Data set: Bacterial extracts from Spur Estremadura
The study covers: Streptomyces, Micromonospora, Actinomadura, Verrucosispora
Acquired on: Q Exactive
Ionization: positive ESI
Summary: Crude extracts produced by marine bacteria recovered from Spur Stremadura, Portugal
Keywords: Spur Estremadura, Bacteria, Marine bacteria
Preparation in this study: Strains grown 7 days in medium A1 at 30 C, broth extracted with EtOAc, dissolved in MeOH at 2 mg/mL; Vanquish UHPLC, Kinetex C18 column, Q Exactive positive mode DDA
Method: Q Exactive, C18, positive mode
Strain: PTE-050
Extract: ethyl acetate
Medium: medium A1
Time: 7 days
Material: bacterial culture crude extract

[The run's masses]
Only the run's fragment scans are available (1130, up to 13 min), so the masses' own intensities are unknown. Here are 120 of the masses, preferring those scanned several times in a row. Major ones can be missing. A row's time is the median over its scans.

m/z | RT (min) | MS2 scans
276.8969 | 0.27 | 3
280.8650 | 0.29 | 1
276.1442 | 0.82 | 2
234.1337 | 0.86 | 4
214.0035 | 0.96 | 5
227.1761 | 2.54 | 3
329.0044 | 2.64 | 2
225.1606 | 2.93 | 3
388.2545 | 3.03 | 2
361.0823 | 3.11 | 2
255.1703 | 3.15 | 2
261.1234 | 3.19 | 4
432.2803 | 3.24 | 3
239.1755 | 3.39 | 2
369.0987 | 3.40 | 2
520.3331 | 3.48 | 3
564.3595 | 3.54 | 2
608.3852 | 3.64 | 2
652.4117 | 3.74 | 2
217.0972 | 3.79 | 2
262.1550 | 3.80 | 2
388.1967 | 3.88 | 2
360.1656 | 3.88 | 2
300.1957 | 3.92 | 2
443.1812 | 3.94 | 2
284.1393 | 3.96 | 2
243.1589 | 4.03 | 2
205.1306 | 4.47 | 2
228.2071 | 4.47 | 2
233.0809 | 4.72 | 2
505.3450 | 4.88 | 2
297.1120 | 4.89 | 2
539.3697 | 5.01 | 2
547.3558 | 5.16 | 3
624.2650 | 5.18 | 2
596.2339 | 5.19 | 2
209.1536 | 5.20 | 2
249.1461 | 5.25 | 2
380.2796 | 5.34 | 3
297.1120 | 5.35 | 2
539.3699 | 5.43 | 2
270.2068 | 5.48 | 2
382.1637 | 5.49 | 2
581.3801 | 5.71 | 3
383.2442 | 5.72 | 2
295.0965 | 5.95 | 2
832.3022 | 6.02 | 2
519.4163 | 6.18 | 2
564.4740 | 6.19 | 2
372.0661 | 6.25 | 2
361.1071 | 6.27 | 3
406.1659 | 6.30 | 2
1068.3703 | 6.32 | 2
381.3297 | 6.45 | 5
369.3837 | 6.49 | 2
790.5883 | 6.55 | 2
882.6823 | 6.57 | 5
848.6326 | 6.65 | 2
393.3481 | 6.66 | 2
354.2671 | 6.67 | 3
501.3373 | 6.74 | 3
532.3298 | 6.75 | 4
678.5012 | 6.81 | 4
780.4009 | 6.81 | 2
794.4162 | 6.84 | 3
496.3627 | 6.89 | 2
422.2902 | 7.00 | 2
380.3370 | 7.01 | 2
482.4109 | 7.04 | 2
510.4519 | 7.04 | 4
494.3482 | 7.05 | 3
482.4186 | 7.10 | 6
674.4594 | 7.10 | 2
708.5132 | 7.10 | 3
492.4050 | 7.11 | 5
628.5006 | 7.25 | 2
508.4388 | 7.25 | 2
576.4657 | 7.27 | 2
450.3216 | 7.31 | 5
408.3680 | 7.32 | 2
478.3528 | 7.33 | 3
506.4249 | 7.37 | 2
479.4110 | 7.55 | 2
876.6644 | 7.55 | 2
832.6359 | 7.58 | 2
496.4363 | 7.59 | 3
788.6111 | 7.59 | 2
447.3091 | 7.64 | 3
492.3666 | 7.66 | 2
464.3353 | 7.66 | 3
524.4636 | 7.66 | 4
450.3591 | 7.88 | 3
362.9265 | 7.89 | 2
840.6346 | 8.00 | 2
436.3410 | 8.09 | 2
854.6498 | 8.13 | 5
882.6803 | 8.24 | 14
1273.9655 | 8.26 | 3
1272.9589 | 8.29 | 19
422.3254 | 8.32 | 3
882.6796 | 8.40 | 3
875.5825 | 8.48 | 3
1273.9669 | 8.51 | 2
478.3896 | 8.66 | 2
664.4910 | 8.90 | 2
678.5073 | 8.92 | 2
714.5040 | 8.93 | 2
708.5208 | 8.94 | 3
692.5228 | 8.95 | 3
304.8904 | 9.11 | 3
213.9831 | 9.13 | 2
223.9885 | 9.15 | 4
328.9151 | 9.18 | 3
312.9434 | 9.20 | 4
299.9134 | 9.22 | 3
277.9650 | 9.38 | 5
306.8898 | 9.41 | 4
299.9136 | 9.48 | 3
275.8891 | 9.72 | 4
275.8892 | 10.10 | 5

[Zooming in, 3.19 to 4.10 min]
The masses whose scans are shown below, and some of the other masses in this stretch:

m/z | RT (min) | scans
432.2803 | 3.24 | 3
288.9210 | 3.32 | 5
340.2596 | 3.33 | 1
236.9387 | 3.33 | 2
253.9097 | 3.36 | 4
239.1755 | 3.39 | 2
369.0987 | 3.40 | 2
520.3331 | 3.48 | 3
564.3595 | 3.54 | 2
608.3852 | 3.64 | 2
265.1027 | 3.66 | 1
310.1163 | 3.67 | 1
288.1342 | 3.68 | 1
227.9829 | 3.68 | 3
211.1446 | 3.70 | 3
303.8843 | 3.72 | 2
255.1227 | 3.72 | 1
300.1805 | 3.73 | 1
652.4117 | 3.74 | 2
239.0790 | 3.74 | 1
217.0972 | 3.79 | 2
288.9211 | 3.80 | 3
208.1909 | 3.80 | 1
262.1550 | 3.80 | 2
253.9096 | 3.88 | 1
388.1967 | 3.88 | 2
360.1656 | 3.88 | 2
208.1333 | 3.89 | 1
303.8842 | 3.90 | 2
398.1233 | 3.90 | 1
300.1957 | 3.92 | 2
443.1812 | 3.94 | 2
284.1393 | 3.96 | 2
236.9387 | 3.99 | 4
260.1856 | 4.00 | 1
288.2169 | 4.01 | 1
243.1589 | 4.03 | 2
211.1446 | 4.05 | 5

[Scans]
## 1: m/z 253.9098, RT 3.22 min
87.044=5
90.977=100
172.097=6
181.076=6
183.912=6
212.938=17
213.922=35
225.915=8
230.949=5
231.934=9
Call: Reads as inorganic or metal-containing ion.

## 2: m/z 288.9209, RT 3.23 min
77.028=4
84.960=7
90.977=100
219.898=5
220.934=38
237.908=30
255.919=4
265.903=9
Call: Reads as inorganic or metal-containing ion.

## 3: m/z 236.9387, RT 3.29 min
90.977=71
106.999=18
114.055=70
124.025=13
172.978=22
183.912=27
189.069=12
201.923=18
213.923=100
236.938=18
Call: Reads as inorganic or metal-containing ion.

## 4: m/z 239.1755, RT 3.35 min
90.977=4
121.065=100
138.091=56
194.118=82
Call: Likely formula C13H19NO2 ([M+NH4]+, ion C13H23N2O2+). Likely class: Phenols.
Annotated peaks:
- 121.065 = C8H9O+ loss of C5H14N2O
- 138.091 = C8H12NO+ loss of C5H11NO
- 194.118 = C11H16NO2+ loss of C2H7N
Candidates for C13H19NO2 [M+NH4]+, with the chance of each:
- CCC(C)C(=O)NCCc1ccc(O)cc1: 13%
- C5:0 Tyramine, CCCCC(=O)NCCc1ccc(O)cc1: 8%
- N-[2-(4-hydroxyphenyl)ethyl]-3-methylbutanamide, CC(C)CC(=O)NCCc1ccc(O)cc1: 6%
- not listed: 73%

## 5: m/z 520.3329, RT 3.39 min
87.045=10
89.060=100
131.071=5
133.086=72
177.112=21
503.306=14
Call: Neutral formula C22H46O12 ([M+NH4]+); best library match undecaethylene glycol, SMILES OCCOCCOCCOCCOCCOCCOCCOCCOCCOCCOCCO. Class: Organic oxygen compounds > Organooxygen compounds.
Annotated peaks:
- 87.045 = C4H7O2+
- 89.060 = C4H9O2+ from *CCOCCO
- 131.071 = C6H11O3+
- 133.086 = C6H13O3+ from *CCOCCOCCO
- 177.112 = C8H17O4+ from *CCOCCOCCOCCO
- 503.306 = C22H47O12+ loss of NH3

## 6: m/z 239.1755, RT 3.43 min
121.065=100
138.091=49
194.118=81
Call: Likely formula C13H19NO2 ([M+NH4]+, ion C13H23N2O2+). Likely class: Phenols.
Annotated peaks:
- 121.065 = C8H9O+ loss of C5H14N2O
- 138.091 = C8H12NO+ loss of C5H11NO
- 194.118 = C11H16NO2+ loss of C2H7N
Candidates for C13H19NO2 [M+NH4]+, with the chance of each:
- CCC(C)C(=O)NCCc1ccc(O)cc1: 13%
- C5:0 Tyramine, CCCCC(=O)NCCc1ccc(O)cc1: 8%
- N-[2-(4-hydroxyphenyl)ethyl]-3-methylbutanamide, CC(C)CC(=O)NCCc1ccc(O)cc1: 6%
- not listed: 73%

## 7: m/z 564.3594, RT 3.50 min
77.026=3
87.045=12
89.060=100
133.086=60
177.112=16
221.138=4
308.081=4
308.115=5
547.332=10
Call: C24H50O13, [M+NH4]+: dodecaethylene glycol or an isomer (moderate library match). OCCOCCOCCOCCOCCOCCOCCOCCOCCOCCOCCOCCO. Compound class: Organic oxygen compounds > Organooxygen compounds.
Annotated peaks:
- 87.045 = C4H7O2+
- 89.060 = C4H9O2+
- 133.086 = C6H13O3+
- 177.112 = C8H17O4+
- 221.138 = C10H21O5+
- 547.332 = C24H51O13+ loss of NH3

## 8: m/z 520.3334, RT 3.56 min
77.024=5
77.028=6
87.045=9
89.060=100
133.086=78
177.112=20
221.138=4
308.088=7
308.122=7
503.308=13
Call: Level 3: C22H46O12 | [M+NH4]+ | undecaethylene glycol or isomer | C(COCCOCCOCCO)OCCOCCOCCOCCOCCOCCOCCO. (Organooxygen compounds).
Annotated peaks:
- 87.045 = C4H7O2+
- 89.060 = C4H9O2+
- 133.086 = C6H13O3+
- 177.112 = C8H17O4+
- 503.308 = C22H47O12+ loss of NH3

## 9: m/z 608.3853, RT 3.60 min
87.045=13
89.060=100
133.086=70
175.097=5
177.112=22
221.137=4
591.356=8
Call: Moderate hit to HO-PEG13-OH, C(COCCOCCOCCOCCOCCO)OCCOCCOCCOCCOCCOCCOCCO; C26H54O14 as [M+NH4]+. The formula is firmer than the structure.
Annotated peaks:
- 87.045 = C4H7O2+
- 89.060 = C4H9O2+
- 133.086 = C6H13O3+
- 177.112 = C8H17O4+

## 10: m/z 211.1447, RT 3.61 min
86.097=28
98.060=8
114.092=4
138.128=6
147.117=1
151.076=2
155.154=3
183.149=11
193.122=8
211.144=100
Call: Tentatively Cyclo(proline-leucine), CC(C)CC1NC(=O)C2CCCN2C1=O or a related isomer (C11H18N2O2, [M+H]+). Likely class: Carboxylic acids and derivatives.
Annotated peaks:
- 86.097 = C5H12N+ loss of C6H7NO2
- 98.060 = C5H8NO+ loss of C6H11NO
- 114.092 = C6H12NO+ loss of C5H7NO
- 138.128 = C9H16N+ loss of C2H3NO2
- 151.076 = C9H11O2+ loss of C2H8N2
- 155.154 = C9H19N2+ loss of C2O2
- 183.149 = C10H19N2O+ loss of CO
- 211.144 = precursor
Candidates for C11H18N2O2 [M+H]+, with the chance of each:
- Cyclo(proline-leucine), CC(C)CC1NC(=O)C2CCCN2C1=O: 22%
- CCCCC1NC(=O)C2CCCN2C1=O: 6%
- not listed: 72%

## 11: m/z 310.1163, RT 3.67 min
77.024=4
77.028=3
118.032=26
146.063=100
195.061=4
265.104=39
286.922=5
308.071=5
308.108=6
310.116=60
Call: Composition C15H17N3NaO3+; not identified further. This ion alone may not settle the call. Much of the strong signal is not assigned to this ion.

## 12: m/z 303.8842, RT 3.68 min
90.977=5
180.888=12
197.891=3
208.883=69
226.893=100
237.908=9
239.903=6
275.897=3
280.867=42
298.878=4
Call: Reads as inorganic or metal-containing ion.

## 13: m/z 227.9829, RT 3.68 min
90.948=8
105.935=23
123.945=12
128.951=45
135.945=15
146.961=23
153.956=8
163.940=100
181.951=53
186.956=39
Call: Reads as inorganic or metal-containing ion.

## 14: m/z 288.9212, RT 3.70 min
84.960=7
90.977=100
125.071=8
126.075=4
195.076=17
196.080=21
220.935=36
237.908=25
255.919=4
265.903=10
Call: Reads as inorganic or metal-containing ion.

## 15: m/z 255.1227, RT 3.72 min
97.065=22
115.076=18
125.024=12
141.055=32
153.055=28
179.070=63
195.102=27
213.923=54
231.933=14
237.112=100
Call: Likely formula C13H18O5 ([M+H]+, ion C13H19O5+).
Annotated peaks:
- 97.065 = C6H9O+ loss of C7H10O4
- 115.076 = C6H11O2+ loss of C7H8O3
- 125.024 = C6H5O3+ loss of C7H14O2
- 141.055 = C7H9O3+ loss of C6H10O2
- 153.055 = C8H9O3+ loss of C5H10O2
- 179.070 = C10H11O3+ loss of C3H8O2
- 195.102 = C11H15O3+ loss of C2H4O2
- 237.112 = C13H17O4+ loss of H2O

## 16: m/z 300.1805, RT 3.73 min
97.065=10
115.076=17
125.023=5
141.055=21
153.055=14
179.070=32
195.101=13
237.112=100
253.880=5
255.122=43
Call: Ion formula probably C15H26NO5+.
Annotated peaks:
- 97.065 = C6H9O+
- 115.076 = C6H11O2+ loss of C9H15NO3
- 125.023 = C6H5O3+ loss of C9H21NO2
- 141.055 = C7H9O3+ loss of C8H17NO2
- 153.055 = C8H9O3+ loss of C7H17NO2
- 195.101 = C11H15O3+ loss of C4H11NO2
- 237.112 = C13H17O4+
- 255.122 = C13H19O5+ loss of C2H7N

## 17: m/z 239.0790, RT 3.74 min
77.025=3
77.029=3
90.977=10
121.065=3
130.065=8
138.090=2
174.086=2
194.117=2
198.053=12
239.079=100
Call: Composition C12H12N2NaO2+; not identified further. This ion alone may not settle the call.

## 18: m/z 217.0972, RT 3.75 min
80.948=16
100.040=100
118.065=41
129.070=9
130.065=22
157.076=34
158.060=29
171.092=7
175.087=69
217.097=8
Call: Composition C12H13N2O2+; not identified further.
Annotated peaks:
- 100.040 = C4H6NO2+ loss of C8H7N
- 118.065 = C8H8N+ loss of C4H5NO2
- 129.070 = C10H9+ loss of C2H4N2O2
- 130.065 = C9H8N+ loss of C3H5NO2
- 157.076 = C10H9N2+ loss of C2H4O2
- 158.060 = C10H8NO+ loss of C2H5NO
- 171.092 = C11H11N2+ loss of CH2O2
- 175.087 = C10H11N2O+ loss of C2H2O
- 217.097 = precursor

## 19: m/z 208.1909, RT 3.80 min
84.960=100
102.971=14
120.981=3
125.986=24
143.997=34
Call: Ion formula probably C10H26NO3+. The call may need more than this one scan. Much of the strong signal is not assigned to this ion.

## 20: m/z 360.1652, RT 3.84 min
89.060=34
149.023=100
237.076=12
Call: Tentatively bis[2-(2-hydroxyethoxy)ethyl] benzene-1,2-dicarboxylate, O=C(OCCOCCO)c1ccccc1C(=O)OCCOCCO or a related isomer (C16H22O8, [M+NH4]+). Likely class: Benzene and substituted derivatives.
Annotated peaks:
- 89.060 = C4H9O2+
- 149.023 = C8H5O3+
Candidates for C16H22O8 [M+NH4]+, with the chance of each:
- bis[2-(2-hydroxyethoxy)ethyl] benzene-1,2-dicarboxylate, O=C(OCCOCCO)c1ccccc1C(=O)OCCOCCO: 30%
- not listed: 70%

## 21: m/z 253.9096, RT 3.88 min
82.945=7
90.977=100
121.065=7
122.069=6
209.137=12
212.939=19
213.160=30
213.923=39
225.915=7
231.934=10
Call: Reads as inorganic or metal-containing ion.

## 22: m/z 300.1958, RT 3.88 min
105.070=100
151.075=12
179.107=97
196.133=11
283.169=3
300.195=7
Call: Tentatively 1-(3,4-dimethoxyphenyl)-N-(1-phenylethyl)propan-2-amine, COc1ccc(CC(C)NC(C)c2ccccc2)cc1OC (C19H25NO2, [M+H]+). Likely class: Benzene and substituted derivatives.
Annotated peaks:
- 105.070 = C8H9+ loss of C11H17NO2
- 151.075 = C9H11O2+ loss of C10H15N
- 179.107 = C11H15O2+ loss of C8H11N
- 196.133 = C11H18NO2+ loss of C8H8
- 300.195 = precursor
Candidates for C19H25NO2 [M+H]+, with the chance of each:
- 1-(3,4-dimethoxyphenyl)-N-(1-phenylethyl)propan-2-amine, COc1ccc(CC(C)NC(C)c2ccccc2)cc1OC: 58%
- not listed: 42%

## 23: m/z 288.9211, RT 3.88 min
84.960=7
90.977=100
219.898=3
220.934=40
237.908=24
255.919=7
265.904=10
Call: Reads as inorganic or metal-containing ion.

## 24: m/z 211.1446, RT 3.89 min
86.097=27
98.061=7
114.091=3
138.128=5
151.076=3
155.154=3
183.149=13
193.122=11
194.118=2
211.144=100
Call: Tentatively Cyclo(proline-leucine), CC(C)CC1NC(=O)C2CCCN2C1=O or a related isomer (C11H18N2O2, [M+H]+). Likely class: Carboxylic acids and derivatives.
Annotated peaks:
- 86.097 = C5H12N+ loss of C6H7NO2
- 98.061 = C5H8NO+ loss of C6H11NO
- 114.091 = C6H12NO+ loss of C5H7NO
- 138.128 = C9H16N+ loss of C2H3NO2
- 151.076 = C9H11O2+ loss of C2H8N2
- 155.154 = C9H19N2+ loss of C2O2
- 183.149 = C10H19N2O+ loss of CO
- 194.118 = C11H16NO2+ loss of NH3
- 211.144 = precursor
Candidates for C11H18N2O2 [M+H]+, with the chance of each:
- Cyclo(proline-leucine), CC(C)CC1NC(=O)C2CCCN2C1=O: 22%
- CCCCC1NC(=O)C2CCCN2C1=O: 6%
- not listed: 72%

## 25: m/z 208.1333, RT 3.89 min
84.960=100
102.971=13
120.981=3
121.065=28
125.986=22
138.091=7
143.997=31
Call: Composition C12H18NO2+; not identified further. This scan alone may not settle the call. Much of the strong signal is not assigned to this ion.

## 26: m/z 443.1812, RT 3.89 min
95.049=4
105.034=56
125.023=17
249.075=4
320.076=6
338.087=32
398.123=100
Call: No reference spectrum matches. No formula scored well. Mass differences fit C2H7N to 398.123. Low-mass fragments fit 125.023 C6H5O3+.

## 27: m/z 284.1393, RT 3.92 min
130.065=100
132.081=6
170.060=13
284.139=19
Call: Putatively cyclo(L-Trp-L-Pro) (C16H17N3O2, [M+H]+): O=C1NC(Cc2c[nH]c3ccccc23)C(=O)N2CCCC12. Belongs to Organic acids and derivatives / Carboxylic acids and derivatives.
Annotated peaks:
- 130.065 = C9H8N+ indolylmethyl (quinolinium)
- 132.081 = C9H10N+ from *Cc1c[nH]c2ccccc12
- 170.060 = C11H8NO+ loss of C5H10N2O
- 284.139 = precursor

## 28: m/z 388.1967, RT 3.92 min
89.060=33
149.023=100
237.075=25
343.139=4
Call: Likely formula C18H26O8 ([M+NH4]+, ion C18H30NO8+).
Annotated peaks:
- 89.060 = C4H9O2+
- 149.023 = C8H5O3+

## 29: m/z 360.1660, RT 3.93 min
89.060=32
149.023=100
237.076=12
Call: Tentatively bis[2-(2-hydroxyethoxy)ethyl] benzene-1,2-dicarboxylate, O=C(OCCOCCO)c1ccccc1C(=O)OCCOCCO or a related isomer (C16H22O8, [M+NH4]+). Likely class: Benzene and substituted derivatives.
Annotated peaks:
- 89.060 = C4H9O2+
- 149.023 = C8H5O3+
Candidates for C16H22O8 [M+NH4]+, with the chance of each:
- bis[2-(2-hydroxyethoxy)ethyl] benzene-1,2-dicarboxylate, O=C(OCCOCCO)c1ccccc1C(=O)OCCOCCO: 30%
- not listed: 70%

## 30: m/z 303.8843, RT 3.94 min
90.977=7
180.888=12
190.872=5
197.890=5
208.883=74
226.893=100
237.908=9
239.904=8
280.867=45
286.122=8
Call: Reads as inorganic or metal-containing ion.

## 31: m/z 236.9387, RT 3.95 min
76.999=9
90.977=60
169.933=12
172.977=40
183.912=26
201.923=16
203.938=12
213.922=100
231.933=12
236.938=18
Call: Reads as inorganic or metal-containing ion.

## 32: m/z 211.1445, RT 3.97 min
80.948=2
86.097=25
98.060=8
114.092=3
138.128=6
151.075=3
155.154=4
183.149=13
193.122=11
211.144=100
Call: Tentatively Cyclo(proline-leucine), CC(C)CC1NC(=O)C2CCCN2C1=O or a related isomer (C11H18N2O2, [M+H]+). Likely class: Carboxylic acids and derivatives.
Annotated peaks:
- 86.097 = C5H12N+ loss of C6H7NO2
- 98.060 = C5H8NO+ loss of C6H11NO
- 114.092 = C6H12NO+ loss of C5H7NO
- 138.128 = C9H16N+ loss of C2H3NO2
- 151.075 = C9H11O2+ loss of C2H8N2
- 155.154 = C9H19N2+ loss of C2O2
- 183.149 = C10H19N2O+ loss of CO
- 211.144 = precursor
Candidates for C11H18N2O2 [M+H]+, with the chance of each:
- Cyclo(proline-leucine), CC(C)CC1NC(=O)C2CCCN2C1=O: 22%
- CCCCC1NC(=O)C2CCCN2C1=O: 6%
- not listed: 72%

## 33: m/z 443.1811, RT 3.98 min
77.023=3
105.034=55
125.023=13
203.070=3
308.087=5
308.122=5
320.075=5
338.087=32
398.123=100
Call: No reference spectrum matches. No formula scored well. Mass differences fit C2H7N to 398.123. Low-mass fragments fit 125.023 C6H5O3+.

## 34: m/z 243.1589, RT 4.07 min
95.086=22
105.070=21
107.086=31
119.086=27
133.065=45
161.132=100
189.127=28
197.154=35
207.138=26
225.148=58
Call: Likely formula C13H22O4 ([M+H]+, ion C13H23O4+).
Annotated peaks:
- 95.086 = C7H11+ loss of C6H12O4
- 105.070 = C8H9+
- 107.086 = C8H11+ loss of C5H12O4
- 119.086 = C9H11+
- 133.065 = C9H9O+
- 161.132 = C12H17+
- 189.127 = C13H17O+ loss of 3 H2O
- 197.154 = C12H21O2+ loss of CH2O2
- 207.138 = C13H19O2+ loss of 2 H2O
- 225.148 = C13H21O3+ loss of H2O

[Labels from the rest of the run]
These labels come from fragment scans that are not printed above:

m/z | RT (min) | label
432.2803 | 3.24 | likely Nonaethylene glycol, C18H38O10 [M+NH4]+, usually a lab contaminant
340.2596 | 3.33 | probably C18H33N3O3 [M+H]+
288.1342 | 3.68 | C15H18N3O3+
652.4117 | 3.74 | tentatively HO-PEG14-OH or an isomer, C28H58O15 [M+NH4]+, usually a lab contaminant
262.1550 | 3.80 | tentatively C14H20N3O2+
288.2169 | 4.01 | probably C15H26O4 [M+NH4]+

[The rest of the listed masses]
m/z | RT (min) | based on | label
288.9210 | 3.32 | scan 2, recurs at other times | probably an inorganic or metal-containing ion (perhaps background, or a peak's tail)
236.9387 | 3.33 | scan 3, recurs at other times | probably an inorganic or metal-containing ion (perhaps background, or a peak's tail)
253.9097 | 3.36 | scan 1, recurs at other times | probably an inorganic or metal-containing ion (perhaps background, or a peak's tail)
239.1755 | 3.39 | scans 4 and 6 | probably C13H19NO2 [M+NH4]+
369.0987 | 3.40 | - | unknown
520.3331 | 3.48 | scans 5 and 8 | putatively undecaethylene glycol, C22H46O12 [M+NH4]+, usually a lab contaminant
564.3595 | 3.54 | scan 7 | tentatively dodecaethylene glycol or an isomer, C24H50O13 [M+NH4]+, usually a lab contaminant
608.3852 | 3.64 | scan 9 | tentatively HO-PEG13-OH or an isomer, C26H54O14 [M+NH4]+, usually a lab contaminant
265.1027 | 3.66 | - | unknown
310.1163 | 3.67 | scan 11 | probably C15H17N3NaO3+ (the spectrum may be mixed)
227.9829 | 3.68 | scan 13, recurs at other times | probably an inorganic or metal-containing ion (perhaps background, or a peak's tail)
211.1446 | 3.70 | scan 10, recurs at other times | tentatively Cyclo(proline-leucine) or an isomer, C11H18N2O2 [M+H]+ (perhaps background, or a peak's tail)
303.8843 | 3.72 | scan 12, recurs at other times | probably an inorganic or metal-containing ion (perhaps background, or a peak's tail)
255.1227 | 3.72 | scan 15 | probably C13H18O5 [M+H]+
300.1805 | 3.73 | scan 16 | tentatively C15H26NO5+
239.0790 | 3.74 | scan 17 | probably C12H12N2NaO2+
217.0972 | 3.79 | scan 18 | C12H13N2O2+
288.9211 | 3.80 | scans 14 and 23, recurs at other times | probably an inorganic or metal-containing ion (perhaps background, or a peak's tail)
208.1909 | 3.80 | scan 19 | tentatively C10H26NO3+ (the spectrum may be mixed)
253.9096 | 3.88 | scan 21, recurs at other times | probably an inorganic or metal-containing ion (perhaps background, or a peak's tail)
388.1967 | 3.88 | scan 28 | probably C18H26O8 [M+NH4]+
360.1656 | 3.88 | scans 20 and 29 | tentatively bis[2-(2-hydroxyethoxy)ethyl] benzene-1,2-dicarboxylate or an isomer, C16H22O8 [M+NH4]+, usually a lab contaminant
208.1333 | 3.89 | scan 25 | probably C12H18NO2+ (the spectrum may be mixed)
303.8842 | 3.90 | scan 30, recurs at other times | probably an inorganic or metal-containing ion (perhaps background, or a peak's tail)
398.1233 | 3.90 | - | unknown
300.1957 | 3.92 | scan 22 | tentatively 1-(3,4-dimethoxyphenyl)-N-(1-phenylethyl)propan-2-amine, C19H25NO2 [M+H]+
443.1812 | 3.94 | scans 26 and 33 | unknown
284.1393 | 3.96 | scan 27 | putatively cyclo(L-Trp-L-Pro), C16H17N3O2 [M+H]+
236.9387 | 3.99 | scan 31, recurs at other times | probably an inorganic or metal-containing ion (perhaps background, or a peak's tail)
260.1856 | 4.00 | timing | probably [M+NH4]+ of the molecule that gives 243.1589 (C13H22O4)
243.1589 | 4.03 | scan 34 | probably C13H22O4 [M+H]+
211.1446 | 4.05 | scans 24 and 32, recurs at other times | tentatively Cyclo(proline-leucine) or an isomer, C11H18N2O2 [M+H]+ (perhaps background, or a peak's tail)

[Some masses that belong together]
- At 4.03 min, 2 masses probably come from one molecule, C13H22O4: 243.1589 [M+H]+ and 260.1856 [M+NH4]+.